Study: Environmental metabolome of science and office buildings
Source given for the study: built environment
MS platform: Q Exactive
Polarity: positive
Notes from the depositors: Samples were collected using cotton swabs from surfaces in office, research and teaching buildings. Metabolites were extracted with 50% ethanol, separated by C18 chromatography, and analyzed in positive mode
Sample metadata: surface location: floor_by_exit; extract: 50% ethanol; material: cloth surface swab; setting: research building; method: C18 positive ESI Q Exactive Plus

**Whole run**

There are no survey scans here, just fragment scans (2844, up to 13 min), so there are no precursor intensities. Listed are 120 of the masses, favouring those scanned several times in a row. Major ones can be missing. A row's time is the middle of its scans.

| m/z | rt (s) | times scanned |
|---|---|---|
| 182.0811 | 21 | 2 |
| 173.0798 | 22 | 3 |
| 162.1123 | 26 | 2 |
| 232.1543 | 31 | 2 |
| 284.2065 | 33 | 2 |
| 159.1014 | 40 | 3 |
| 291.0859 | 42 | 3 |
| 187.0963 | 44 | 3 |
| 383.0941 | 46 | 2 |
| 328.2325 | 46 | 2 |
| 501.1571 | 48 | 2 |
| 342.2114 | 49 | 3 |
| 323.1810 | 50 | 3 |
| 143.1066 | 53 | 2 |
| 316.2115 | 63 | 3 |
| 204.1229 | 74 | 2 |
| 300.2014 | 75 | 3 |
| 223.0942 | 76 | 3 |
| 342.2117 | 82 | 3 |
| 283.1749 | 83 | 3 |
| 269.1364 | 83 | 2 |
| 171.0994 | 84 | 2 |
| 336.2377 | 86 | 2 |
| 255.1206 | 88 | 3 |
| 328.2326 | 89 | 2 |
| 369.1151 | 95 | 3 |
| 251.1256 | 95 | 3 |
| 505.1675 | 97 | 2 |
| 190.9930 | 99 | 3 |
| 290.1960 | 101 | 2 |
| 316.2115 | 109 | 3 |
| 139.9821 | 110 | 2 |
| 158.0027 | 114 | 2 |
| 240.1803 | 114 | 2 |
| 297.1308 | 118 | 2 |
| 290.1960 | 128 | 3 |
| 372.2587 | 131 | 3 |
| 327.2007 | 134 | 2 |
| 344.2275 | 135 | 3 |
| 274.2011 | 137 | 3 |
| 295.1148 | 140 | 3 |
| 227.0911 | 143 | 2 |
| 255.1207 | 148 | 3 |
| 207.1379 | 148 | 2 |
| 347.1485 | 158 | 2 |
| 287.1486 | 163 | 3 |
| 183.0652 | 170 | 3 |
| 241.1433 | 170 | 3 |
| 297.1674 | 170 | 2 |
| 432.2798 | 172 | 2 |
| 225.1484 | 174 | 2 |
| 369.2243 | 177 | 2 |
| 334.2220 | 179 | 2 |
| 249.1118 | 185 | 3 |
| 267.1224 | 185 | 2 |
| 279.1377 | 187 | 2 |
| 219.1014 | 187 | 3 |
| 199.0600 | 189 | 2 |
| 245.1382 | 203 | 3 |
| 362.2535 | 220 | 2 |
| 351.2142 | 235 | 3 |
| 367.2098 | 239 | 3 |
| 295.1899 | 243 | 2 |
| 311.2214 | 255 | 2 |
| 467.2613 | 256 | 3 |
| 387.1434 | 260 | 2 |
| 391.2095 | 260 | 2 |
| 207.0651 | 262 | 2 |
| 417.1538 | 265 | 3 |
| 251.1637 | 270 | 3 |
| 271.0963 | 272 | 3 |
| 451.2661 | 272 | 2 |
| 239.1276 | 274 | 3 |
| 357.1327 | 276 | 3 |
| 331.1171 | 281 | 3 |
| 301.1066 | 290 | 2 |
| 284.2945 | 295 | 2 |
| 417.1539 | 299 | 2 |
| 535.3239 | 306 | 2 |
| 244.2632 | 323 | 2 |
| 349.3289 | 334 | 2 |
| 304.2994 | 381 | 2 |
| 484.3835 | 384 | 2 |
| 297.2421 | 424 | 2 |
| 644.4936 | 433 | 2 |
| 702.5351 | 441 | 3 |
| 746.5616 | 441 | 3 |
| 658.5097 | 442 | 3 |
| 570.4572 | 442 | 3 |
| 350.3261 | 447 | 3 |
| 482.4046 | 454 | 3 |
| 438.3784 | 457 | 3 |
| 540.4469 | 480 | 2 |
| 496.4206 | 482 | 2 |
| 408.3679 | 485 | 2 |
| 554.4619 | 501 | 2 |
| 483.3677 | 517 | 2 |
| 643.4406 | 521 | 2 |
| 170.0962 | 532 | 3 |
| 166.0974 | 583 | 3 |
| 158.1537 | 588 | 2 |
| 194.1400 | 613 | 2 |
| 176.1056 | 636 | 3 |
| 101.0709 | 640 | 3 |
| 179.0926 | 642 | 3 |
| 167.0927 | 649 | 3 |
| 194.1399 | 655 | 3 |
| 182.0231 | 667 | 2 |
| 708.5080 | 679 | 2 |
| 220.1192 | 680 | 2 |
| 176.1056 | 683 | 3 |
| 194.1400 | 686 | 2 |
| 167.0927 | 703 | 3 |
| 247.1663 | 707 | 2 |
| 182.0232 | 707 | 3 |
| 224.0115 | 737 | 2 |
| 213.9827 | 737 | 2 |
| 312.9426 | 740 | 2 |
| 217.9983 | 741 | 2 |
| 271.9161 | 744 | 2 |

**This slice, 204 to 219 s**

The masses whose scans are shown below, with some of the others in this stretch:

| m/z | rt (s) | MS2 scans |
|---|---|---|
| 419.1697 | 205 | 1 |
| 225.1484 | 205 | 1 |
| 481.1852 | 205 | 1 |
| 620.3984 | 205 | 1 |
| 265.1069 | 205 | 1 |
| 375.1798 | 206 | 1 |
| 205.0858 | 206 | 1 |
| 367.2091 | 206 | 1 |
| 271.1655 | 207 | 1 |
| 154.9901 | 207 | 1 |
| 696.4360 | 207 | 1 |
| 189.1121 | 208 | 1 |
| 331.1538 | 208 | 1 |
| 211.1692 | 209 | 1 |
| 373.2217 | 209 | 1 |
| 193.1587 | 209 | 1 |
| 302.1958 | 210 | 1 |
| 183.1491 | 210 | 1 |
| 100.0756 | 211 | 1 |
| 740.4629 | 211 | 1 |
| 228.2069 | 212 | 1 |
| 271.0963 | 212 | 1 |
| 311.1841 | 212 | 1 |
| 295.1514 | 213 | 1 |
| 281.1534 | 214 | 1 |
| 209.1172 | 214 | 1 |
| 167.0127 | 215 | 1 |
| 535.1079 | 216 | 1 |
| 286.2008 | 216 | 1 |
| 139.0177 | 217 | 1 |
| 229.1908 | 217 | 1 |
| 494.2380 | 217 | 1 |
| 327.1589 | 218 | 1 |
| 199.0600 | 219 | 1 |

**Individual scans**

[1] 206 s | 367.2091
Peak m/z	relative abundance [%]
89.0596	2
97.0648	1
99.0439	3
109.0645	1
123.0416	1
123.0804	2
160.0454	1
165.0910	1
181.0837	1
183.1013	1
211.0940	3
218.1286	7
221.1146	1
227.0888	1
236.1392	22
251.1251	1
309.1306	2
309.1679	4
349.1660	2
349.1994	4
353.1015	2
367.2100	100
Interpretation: Ion formula C18H32NaO6+; adduct and structure open.

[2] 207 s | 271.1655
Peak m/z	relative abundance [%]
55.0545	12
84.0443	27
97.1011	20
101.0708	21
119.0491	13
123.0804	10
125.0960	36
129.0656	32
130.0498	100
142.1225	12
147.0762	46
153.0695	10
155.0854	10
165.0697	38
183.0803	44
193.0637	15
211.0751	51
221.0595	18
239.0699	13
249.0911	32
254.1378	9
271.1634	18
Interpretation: Likely formula C13H22N2O4 ([M+H]+, ion C13H23N2O4+). Estimated probability 0.74.
Peak assignments: 55.0545 = C4H7+; 84.0443 = C4H6NO+; 97.1011 = C7H13+; 101.0708 = C4H9N2O+; 119.0491 = C8H7O+; 123.0804 = C8H11O+; 125.0960 = C8H13O+; 129.0656 = C5H9N2O2+; 130.0498 = C5H8NO3+; 142.1225 = C8H16NO+; 147.0762 = C5H11N2O3+; 153.0695 = C12H9+; 155.0854 = C12H11+; 254.1378 = C13H20NO4+; 271.1634 = C13H23N2O4+ precursor

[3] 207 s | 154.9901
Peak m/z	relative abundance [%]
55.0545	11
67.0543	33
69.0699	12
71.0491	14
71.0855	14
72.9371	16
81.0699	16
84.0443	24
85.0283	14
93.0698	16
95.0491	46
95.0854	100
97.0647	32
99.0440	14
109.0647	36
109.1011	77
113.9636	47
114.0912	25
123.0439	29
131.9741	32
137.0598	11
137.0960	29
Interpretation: Likely iron adduct ion: FeC4H7N2O+. This scan alone may not settle the call. Estimated probability 0.93.

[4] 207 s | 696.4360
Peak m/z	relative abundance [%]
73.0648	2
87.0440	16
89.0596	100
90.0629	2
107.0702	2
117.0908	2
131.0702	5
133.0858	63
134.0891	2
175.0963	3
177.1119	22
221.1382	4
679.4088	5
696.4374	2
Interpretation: Likely HO-PEG15-OH, OCCOCCOCCOCCOCCOCCOCCOCCOCCOCCOCCOCCOCCOCCOCCO (C30H62O16, [M+NH4]+). Estimated probability 0.89. Likely class: Organooxygen compounds.
Peak assignments: 87.0440 = C4H7O2+; 89.0596 = C4H9O2+; 131.0702 = C6H11O3+; 133.0858 = C6H13O3+; 177.1119 = C8H17O4+; 679.4088 = C30H63O16+; 696.4374 = C30H66NO16+ precursor
Ranked candidates for C30H62O16 [M+NH4]+: HO-PEG15-OH, OCCOCCOCCOCCOCCOCCOCCOCCOCCOCCOCCOCCOCCOCCOCCO, p=89%; none of these, p=11%

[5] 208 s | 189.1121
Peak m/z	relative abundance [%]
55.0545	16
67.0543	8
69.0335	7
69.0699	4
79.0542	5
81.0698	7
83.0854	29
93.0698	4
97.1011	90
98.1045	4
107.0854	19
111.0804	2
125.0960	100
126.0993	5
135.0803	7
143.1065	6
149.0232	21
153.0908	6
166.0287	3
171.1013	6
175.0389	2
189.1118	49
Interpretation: [M+H]+ of Azelaic acid (C9H16O4); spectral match. O=C(O)CCCCCCCC(=O)O.
Peak assignments: 55.0545 = C4H7+; 67.0543 = C5H7+; 69.0335 = C4H5O+; 69.0699 = C5H9+; 79.0542 = C6H7+; 81.0698 = C6H9+; 83.0854 = C6H11+; 93.0698 = C7H9+; 97.1011 = C7H13+; 107.0854 = C8H11+; 111.0804 = C7H11O+; 125.0960 = C8H13O+; 135.0803 = C9H11O+; 143.1065 = C8H15O2+; 153.0908 = C9H13O2+; 171.1013 = C9H15O3+; 189.1118 = C9H17O4+ precursor

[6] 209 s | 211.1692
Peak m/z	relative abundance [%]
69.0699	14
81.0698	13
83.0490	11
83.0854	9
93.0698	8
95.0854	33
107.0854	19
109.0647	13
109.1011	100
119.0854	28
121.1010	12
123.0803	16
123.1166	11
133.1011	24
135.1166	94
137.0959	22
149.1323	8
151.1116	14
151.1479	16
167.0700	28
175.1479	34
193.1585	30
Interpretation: Ion formula C13H23O2+; adduct and structure open. Estimated probability 1.00.
Peak assignments: 69.0699 = C5H9+; 81.0698 = C6H9+; 83.0490 = C5H7O+; 83.0854 = C6H11+; 93.0698 = C7H9+; 95.0854 = C7H11+; 107.0854 = C8H11+; 109.0647 = C7H9O+; 109.1011 = C8H13+; 121.1010 = C9H13+; 123.0803 = C8H11O+; 123.1166 = C9H15+; 133.1011 = C10H13+; 135.1166 = C10H15+; 137.0959 = C9H13O+; 149.1323 = C11H17+; 151.1116 = C10H15O+; 151.1479 = C11H19+; 175.1479 = C13H19+; 193.1585 = C13H21O+

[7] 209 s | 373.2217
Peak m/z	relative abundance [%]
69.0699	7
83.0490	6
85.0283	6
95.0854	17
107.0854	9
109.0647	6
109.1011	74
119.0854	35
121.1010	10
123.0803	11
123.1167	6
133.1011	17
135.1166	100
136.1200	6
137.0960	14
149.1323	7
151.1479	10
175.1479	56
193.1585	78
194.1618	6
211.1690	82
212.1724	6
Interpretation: Likely formula C19H32O7 ([M+H]+, ion C19H33O7+). Estimated probability 0.98.
Peak assignments: 69.0699 = C5H9+; 83.0490 = C5H7O+; 85.0283 = C4H5O2+; 95.0854 = C7H11+; 107.0854 = C8H11+; 109.0647 = C7H9O+; 109.1011 = C8H13+; 119.0854 = C9H11+; 121.1010 = C9H13+; 123.0803 = C8H11O+; 123.1167 = C9H15+; 133.1011 = C10H13+; 135.1166 = C10H15+; 137.0960 = C9H13O+; 149.1323 = C11H17+; 151.1479 = C11H19+; 175.1479 = C13H19+; 193.1585 = C13H21O+; 211.1690 = C13H23O2+
Ranked candidates for C19H32O7 [M+H]+: CC1=CC(=O)CC(C)(C)C1CCC(C)OC1OC(CO)C(O)C(O)C1O, p=12%; none of these, p=88%

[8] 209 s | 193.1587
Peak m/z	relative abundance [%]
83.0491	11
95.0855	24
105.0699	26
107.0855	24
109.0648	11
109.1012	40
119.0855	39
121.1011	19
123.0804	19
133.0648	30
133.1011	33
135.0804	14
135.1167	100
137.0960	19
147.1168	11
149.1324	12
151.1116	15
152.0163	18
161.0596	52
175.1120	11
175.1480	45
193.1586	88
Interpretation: Ion formula C13H21O+; adduct and structure open. Estimated probability 1.00.
Peak assignments: 83.0491 = C5H7O+; 95.0855 = C7H11+; 105.0699 = C8H9+; 107.0855 = C8H11+; 109.0648 = C7H9O+; 109.1012 = C8H13+; 119.0855 = C9H11+; 121.1011 = C9H13+; 123.0804 = C8H11O+; 133.1011 = C10H13+; 135.0804 = C9H11O+; 135.1167 = C10H15+; 137.0960 = C9H13O+; 147.1168 = C11H15+; 149.1324 = C11H17+; 151.1116 = C10H15O+; 175.1480 = C13H19+; 193.1586 = C13H21O+ precursor
Ranked candidates for C13H20O [M+H]+: Ionone, CC(=O)C=CC1C(C)=CCCC1(C)C, p=12%; none of these, p=88%

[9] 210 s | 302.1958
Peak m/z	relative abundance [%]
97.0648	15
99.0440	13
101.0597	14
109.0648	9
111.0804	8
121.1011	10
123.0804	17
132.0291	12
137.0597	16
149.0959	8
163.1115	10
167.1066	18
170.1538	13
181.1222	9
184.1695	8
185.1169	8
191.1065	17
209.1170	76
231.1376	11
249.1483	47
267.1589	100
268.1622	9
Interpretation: Likely formula C15H24O5 ([M+NH4]+, ion C15H28NO5+). Estimated probability 0.95.
Peak assignments: 97.0648 = C6H9O+; 99.0440 = C5H7O2+; 101.0597 = C5H9O2+; 109.0648 = C7H9O+; 111.0804 = C7H11O+; 121.1011 = C9H13+; 123.0804 = C8H11O+; 137.0597 = C8H9O2+; 149.0959 = C10H13O+; 163.1115 = C11H15O+; 167.1066 = C10H15O2+; 170.1538 = C10H20NO+; 181.1222 = C11H17O2+; 184.1695 = C11H22NO+; 185.1169 = C10H17O3+; 191.1065 = C12H15O2+; 209.1170 = C12H17O3+; 231.1376 = C15H19O2+; 249.1483 = C15H21O3+; 267.1589 = C15H23O4+

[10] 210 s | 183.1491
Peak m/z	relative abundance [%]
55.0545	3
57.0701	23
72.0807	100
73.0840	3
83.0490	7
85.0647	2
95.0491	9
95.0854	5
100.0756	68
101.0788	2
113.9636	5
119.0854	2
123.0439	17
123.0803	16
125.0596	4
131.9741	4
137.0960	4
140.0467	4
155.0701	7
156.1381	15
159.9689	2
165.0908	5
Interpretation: Ion formula C10H19N2O+; adduct and structure open. Estimated probability 1.00.
Peak assignments: 57.0701 = C4H9+; 72.0807 = C4H10N+; 83.0490 = C5H7O+; 95.0491 = C6H7O+; 95.0854 = C7H11+; 100.0756 = C5H10NO+; 123.0803 = C8H11O+; 137.0960 = C9H13O+; 156.1381 = C9H18NO+

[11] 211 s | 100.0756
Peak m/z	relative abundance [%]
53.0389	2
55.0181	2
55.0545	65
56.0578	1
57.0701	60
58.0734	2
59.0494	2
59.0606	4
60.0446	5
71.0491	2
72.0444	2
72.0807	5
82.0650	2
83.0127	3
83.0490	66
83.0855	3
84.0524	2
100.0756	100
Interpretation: Ion formula C5H10NO+; adduct and structure open. Estimated probability 1.00.
Peak assignments: 55.0545 = C4H7+; 57.0701 = C4H9+; 60.0446 = C2H6NO+; 72.0807 = C4H10N+; 83.0490 = C5H7O+; 100.0756 = C5H10NO+ precursor

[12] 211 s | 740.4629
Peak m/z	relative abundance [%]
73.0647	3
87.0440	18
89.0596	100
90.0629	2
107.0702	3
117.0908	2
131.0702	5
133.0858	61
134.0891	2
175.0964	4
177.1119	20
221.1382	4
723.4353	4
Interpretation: Likely HO-PEG16-OH, OCCOCCOCCOCCOCCOCCOCCOCCOCCOCCOCCOCCOCCOCCOCCOCCO (C32H66O17, [M+NH4]+). Estimated probability 0.84. Likely class: Organooxygen compounds.
Peak assignments: 87.0440 = C4H7O2+; 89.0596 = C4H9O2+; 131.0702 = C6H11O3+; 133.0858 = C6H13O3+; 177.1119 = C8H17O4+
Ranked candidates for C32H66O17 [M+NH4]+: HO-PEG16-OH, OCCOCCOCCOCCOCCOCCOCCOCCOCCOCCOCCOCCOCCOCCOCCOCCO, p=84%; none of these, p=16%

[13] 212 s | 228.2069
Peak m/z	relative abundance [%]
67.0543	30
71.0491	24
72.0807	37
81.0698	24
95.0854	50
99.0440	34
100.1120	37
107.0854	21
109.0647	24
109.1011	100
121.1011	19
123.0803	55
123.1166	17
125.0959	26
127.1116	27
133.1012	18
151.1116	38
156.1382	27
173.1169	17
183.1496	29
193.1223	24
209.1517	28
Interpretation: Best ion formula, uncertain: C12H26N3O+. This spectrum alone may not be enough to confirm it. Estimated probability 0.71.
Peak assignments: 67.0543 = C5H7+; 71.0491 = C4H7O+; 72.0807 = C4H10N+; 81.0698 = C6H9+; 95.0854 = C7H11+; 100.1120 = C6H14N+; 107.0854 = C8H11+; 109.0647 = C7H9O+; 109.1011 = C8H13+; 121.1011 = C9H13+; 123.0803 = C8H11O+; 123.1166 = C9H15+; 125.0959 = C8H13O+; 127.1116 = C8H15O+; 156.1382 = C9H18NO+; 183.1496 = C10H19N2O+

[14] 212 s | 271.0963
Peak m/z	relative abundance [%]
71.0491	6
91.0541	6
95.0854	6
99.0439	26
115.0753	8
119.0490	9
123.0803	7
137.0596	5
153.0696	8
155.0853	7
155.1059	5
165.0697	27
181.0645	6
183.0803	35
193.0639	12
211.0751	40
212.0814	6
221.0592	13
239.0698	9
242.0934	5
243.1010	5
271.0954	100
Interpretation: Tentatively COc1cc(C=Cc2ccc(O)c(C=O)c2)ccc1O or a related isomer (C16H14O4, [M+H]+). Estimated probability 0.50. Likely class: Stilbenes.
Peak assignments: 71.0491 = C4H7O+; 91.0541 = C7H7+; 99.0439 = C5H7O2+; 119.0490 = C8H7O+; 123.0803 = C8H11O+; 137.0596 = C8H9O2+; 153.0696 = C12H9+; 155.0853 = C12H11+; 165.0697 = C13H9+; 181.0645 = C13H9O+; 183.0803 = C13H11O+; 193.0639 = C14H9O+; 211.0751 = C14H11O2+; 221.0592 = C15H9O2+; 239.0698 = C15H11O3+; 242.0934 = C15H14O3+•; 243.1010 = C15H15O3+; 271.0954 = C16H15O4+ precursor
Ranked candidates for C16H14O4 [M+H]+: COc1cc(C=Cc2ccc(O)c(C=O)c2)ccc1O, p=12%; COc1cc(C=Cc2ccc(O)cc2)cc(C=O)c1O (in silico), p=5%; none of these, p=83%

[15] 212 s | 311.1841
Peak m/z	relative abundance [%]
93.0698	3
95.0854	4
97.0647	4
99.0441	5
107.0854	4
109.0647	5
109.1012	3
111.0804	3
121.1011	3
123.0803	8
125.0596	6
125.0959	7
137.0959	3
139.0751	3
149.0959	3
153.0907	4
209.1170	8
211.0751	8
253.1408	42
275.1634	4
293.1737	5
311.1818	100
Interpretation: Precursor loses H2O to 293.1737. Fragments with one fitting formula: 149.0959 C10H13O+, 139.0751 C8H11O2+, 137.0959 C9H13O+, 125.0959 C8H13O+, 125.0596 C7H9O2+, 123.0803 C8H11O+, 121.1011 C9H13+, 111.0804 C7H11O+, 109.1012 C8H13+, 109.0647 C7H9O+, 107.0854 C8H11+, 99.0441 C5H7O2+, 97.0647 C6H9O+, 95.0854 C7H11+, 93.0698 C7H9+.

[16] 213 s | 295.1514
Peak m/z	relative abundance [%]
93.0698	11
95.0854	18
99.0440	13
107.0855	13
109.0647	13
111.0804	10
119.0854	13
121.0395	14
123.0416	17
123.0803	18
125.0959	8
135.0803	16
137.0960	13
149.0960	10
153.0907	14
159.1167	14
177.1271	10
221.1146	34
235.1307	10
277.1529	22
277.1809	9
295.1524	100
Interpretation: Ion formula C14H24NaO5+; adduct and structure open. Another ion of the same compound would help confirm this. Estimated probability 0.95.
Peak assignments: 93.0698 = C7H9+; 95.0854 = C7H11+; 99.0440 = C5H7O2+; 107.0855 = C8H11+; 109.0647 = C7H9O+; 111.0804 = C7H11O+; 119.0854 = C9H11+; 123.0416 = C5H8NaO2+; 123.0803 = C8H11O+; 125.0959 = C8H13O+; 135.0803 = C9H11O+; 137.0960 = C9H13O+; 149.0960 = C10H13O+; 153.0907 = C9H13O2+; 159.1167 = C12H15+; 177.1271 = C12H17O+; 221.1146 = C11H18NaO3+; 235.1307 = C12H20NaO3+; 295.1524 = C14H24NaO5+ precursor

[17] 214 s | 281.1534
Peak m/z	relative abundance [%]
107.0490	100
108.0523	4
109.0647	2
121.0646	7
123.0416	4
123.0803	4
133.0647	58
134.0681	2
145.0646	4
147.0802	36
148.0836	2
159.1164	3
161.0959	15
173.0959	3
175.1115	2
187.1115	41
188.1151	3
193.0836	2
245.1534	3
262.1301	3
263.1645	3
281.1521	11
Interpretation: Ion formula C19H21O2+; adduct and structure open. Estimated probability 0.98.
Peak assignments: 107.0490 = C7H7O+; 121.0646 = C8H9O+; 133.0647 = C9H9O+; 147.0802 = C10H11O+; 161.0959 = C11H13O+; 187.1115 = C13H15O+; 281.1521 = C19H21O2+ precursor

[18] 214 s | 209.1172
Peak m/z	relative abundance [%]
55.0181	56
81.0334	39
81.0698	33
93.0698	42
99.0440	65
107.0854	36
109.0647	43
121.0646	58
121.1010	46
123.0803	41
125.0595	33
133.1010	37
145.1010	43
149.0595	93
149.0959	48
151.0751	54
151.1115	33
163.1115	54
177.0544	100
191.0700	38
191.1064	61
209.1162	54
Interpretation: Ion formula C12H17O3+; adduct and structure open. Estimated probability 0.99.
Peak assignments: 55.0181 = C3H3O+; 81.0334 = C5H5O+; 81.0698 = C6H9+; 93.0698 = C7H9+; 99.0440 = C5H7O2+; 107.0854 = C8H11+; 109.0647 = C7H9O+; 121.0646 = C8H9O+; 121.1010 = C9H13+; 123.0803 = C8H11O+; 125.0595 = C7H9O2+; 133.1010 = C10H13+; 145.1010 = C11H13+; 149.0595 = C9H9O2+; 149.0959 = C10H13O+; 151.0751 = C9H11O2+; 151.1115 = C10H15O+; 163.1115 = C11H15O+; 191.1064 = C12H15O2+; 209.1162 = C12H17O3+ precursor

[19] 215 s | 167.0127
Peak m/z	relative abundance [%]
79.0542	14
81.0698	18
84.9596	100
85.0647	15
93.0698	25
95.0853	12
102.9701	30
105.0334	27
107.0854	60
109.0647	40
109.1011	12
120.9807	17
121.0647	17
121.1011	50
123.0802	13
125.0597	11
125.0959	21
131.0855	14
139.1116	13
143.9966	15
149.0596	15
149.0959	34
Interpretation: Likely inorganic or metal-containing ion. This scan alone may not settle the call. Estimated probability 0.78.

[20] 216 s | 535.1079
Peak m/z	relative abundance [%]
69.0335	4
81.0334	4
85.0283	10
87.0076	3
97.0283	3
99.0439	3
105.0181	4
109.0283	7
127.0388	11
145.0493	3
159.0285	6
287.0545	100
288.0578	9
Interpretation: [M+H]+ of C24H22O14; probably UNII-Y21Y84KXUM, O=C(O)CC(=O)OCC1OC(Oc2c(-c3ccc(O)cc3)oc3cc(O)cc(O)c3c2=O)C(O)C(O)C1O or a near isomer. Estimated probability 0.76.
Peak assignments: 85.0283 = C4H5O2+; 109.0283 = C6H5O2+; 127.0388 = C6H7O3+; 159.0285 = C6H7O5+; 287.0545 = C15H11O6+

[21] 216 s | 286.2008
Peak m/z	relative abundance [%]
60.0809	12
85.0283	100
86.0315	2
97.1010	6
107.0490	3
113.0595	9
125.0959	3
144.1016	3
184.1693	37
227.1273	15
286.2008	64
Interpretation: [M+H]+ of CAR 8:1, C15H27NO4 (rule-based lipid annotation).
Peak assignments: 60.0809 = C3H10N+; 85.0283 = C4H5O2+; 97.1010 = C7H13+; 113.0595 = C6H9O2+; 184.1693 = C11H22NO+; 227.1273 = C12H19O4+; 286.2008 = C15H28NO4+ precursor

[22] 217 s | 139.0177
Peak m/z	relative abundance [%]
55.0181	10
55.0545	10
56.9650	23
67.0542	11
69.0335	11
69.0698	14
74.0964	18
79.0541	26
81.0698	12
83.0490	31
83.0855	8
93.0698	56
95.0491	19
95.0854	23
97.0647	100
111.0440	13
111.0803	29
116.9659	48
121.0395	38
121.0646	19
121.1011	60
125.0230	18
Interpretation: Fragments with one fitting formula: 55.0545 C4H7+.

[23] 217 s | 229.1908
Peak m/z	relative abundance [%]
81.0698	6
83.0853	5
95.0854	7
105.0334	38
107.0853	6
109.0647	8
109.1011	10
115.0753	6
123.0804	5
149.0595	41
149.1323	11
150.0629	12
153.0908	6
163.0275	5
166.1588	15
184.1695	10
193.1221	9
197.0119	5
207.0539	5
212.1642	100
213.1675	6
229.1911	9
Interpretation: Best ion formula, uncertain: C12H25N2O2+. Estimated probability 0.80.
Peak assignments: 81.0698 = C6H9+; 83.0853 = C6H11+; 95.0854 = C7H11+; 105.0334 = C7H5O+; 107.0853 = C8H11+; 109.0647 = C7H9O+; 109.1011 = C8H13+; 115.0753 = C6H11O2+; 123.0804 = C8H11O+; 149.1323 = C11H17+; 166.1588 = C11H20N+; 184.1695 = C11H22NO+; 212.1642 = C12H22NO2+; 229.1911 = C12H25N2O2+ precursor

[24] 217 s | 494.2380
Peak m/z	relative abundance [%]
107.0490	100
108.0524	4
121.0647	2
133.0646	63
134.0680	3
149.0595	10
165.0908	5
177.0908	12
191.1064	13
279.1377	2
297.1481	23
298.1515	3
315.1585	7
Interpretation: C25H32O9, seen as [M+NH4]+. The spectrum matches 1,7-bis(4-hydroxyphenyl)-5-[(2R,3R,4S,5S,6R)-3,4,5-trihydroxy-6-(hydroxymethyl)oxan-2-yl]oxyheptan-3-one, O=C(CCc1ccc(O)cc1)CC(CCc1ccc(O)cc1)OC1OC(CO)C(O)C(O)C1O (MSI level 2). A positional isomer or stereoisomer could give the same spectrum.
Peak assignments: 107.0490 = C7H7O+; 121.0647 = C8H9O+; 133.0646 = C9H9O+; 149.0595 = C9H9O2+; 165.0908 = C10H13O2+; 177.0908 = C11H13O2+; 191.1064 = C12H15O2+; 297.1481 = C19H21O3+; 315.1585 = C19H23O4+

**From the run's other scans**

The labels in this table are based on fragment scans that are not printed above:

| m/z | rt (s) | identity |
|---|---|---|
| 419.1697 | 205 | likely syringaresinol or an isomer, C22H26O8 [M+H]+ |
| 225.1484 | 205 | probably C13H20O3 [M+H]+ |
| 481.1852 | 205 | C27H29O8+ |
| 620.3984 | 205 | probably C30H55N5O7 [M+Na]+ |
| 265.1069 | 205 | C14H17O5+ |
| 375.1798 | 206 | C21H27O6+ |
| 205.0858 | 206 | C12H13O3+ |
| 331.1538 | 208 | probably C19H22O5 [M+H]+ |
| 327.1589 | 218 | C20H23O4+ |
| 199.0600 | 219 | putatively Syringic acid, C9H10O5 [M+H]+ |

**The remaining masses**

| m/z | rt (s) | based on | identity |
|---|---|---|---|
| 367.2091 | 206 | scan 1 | probably C18H32NaO6+ |
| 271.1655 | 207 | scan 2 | probably C13H22N2O4 [M+H]+ |
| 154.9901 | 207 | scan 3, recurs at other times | probably an iron adduct ion (perhaps background, or a peak's tail) |
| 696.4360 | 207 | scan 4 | likely HO-PEG15-OH, C30H62O16 [M+NH4]+, usually a lab contaminant |
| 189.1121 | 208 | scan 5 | putatively Azelaic acid, C9H16O4 [M+H]+ |
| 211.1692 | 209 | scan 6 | C13H23O2+ |
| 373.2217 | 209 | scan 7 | probably C19H32O7 [M+H]+ |
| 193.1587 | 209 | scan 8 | C13H21O+ |
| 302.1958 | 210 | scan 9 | probably C15H24O5 [M+NH4]+ |
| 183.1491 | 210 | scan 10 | C10H19N2O+ |
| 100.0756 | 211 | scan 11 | C5H10NO+ |
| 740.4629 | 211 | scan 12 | likely HO-PEG16-OH, C32H66O17 [M+NH4]+, usually a lab contaminant |
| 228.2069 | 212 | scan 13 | tentatively C12H26N3O+ |
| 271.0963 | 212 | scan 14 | tentatively COc1cc(C=Cc2ccc(O)c(C=O)c2)ccc1O or an isomer, C16H14O4 [M+H]+ |
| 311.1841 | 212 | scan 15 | unknown |
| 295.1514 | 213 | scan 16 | probably C14H24NaO5+ |
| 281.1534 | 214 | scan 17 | C19H21O2+ |
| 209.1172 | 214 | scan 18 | C12H17O3+ |
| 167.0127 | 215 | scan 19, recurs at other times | probably an inorganic or metal-containing ion (perhaps background, or a peak's tail) |
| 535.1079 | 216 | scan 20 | likely UNII-Y21Y84KXUM or an isomer, C24H22O14 [M+H]+ |
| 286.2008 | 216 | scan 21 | CAR 8:1, C15H27NO4 [M+H]+ |
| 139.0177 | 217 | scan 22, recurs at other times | unknown (perhaps background, or a peak's tail) |
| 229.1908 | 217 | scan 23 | tentatively C12H25N2O2+ |
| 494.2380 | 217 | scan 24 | putatively 1,7-bis(4-hydroxyphenyl)-5-[(2R,3R,4S,5S,6R)-3,4,5-trihydroxy-6-(hydroxymethyl)oxan-2-yl]oxyheptan-3-one or an isomer, C25H32O9 [M+NH4]+ |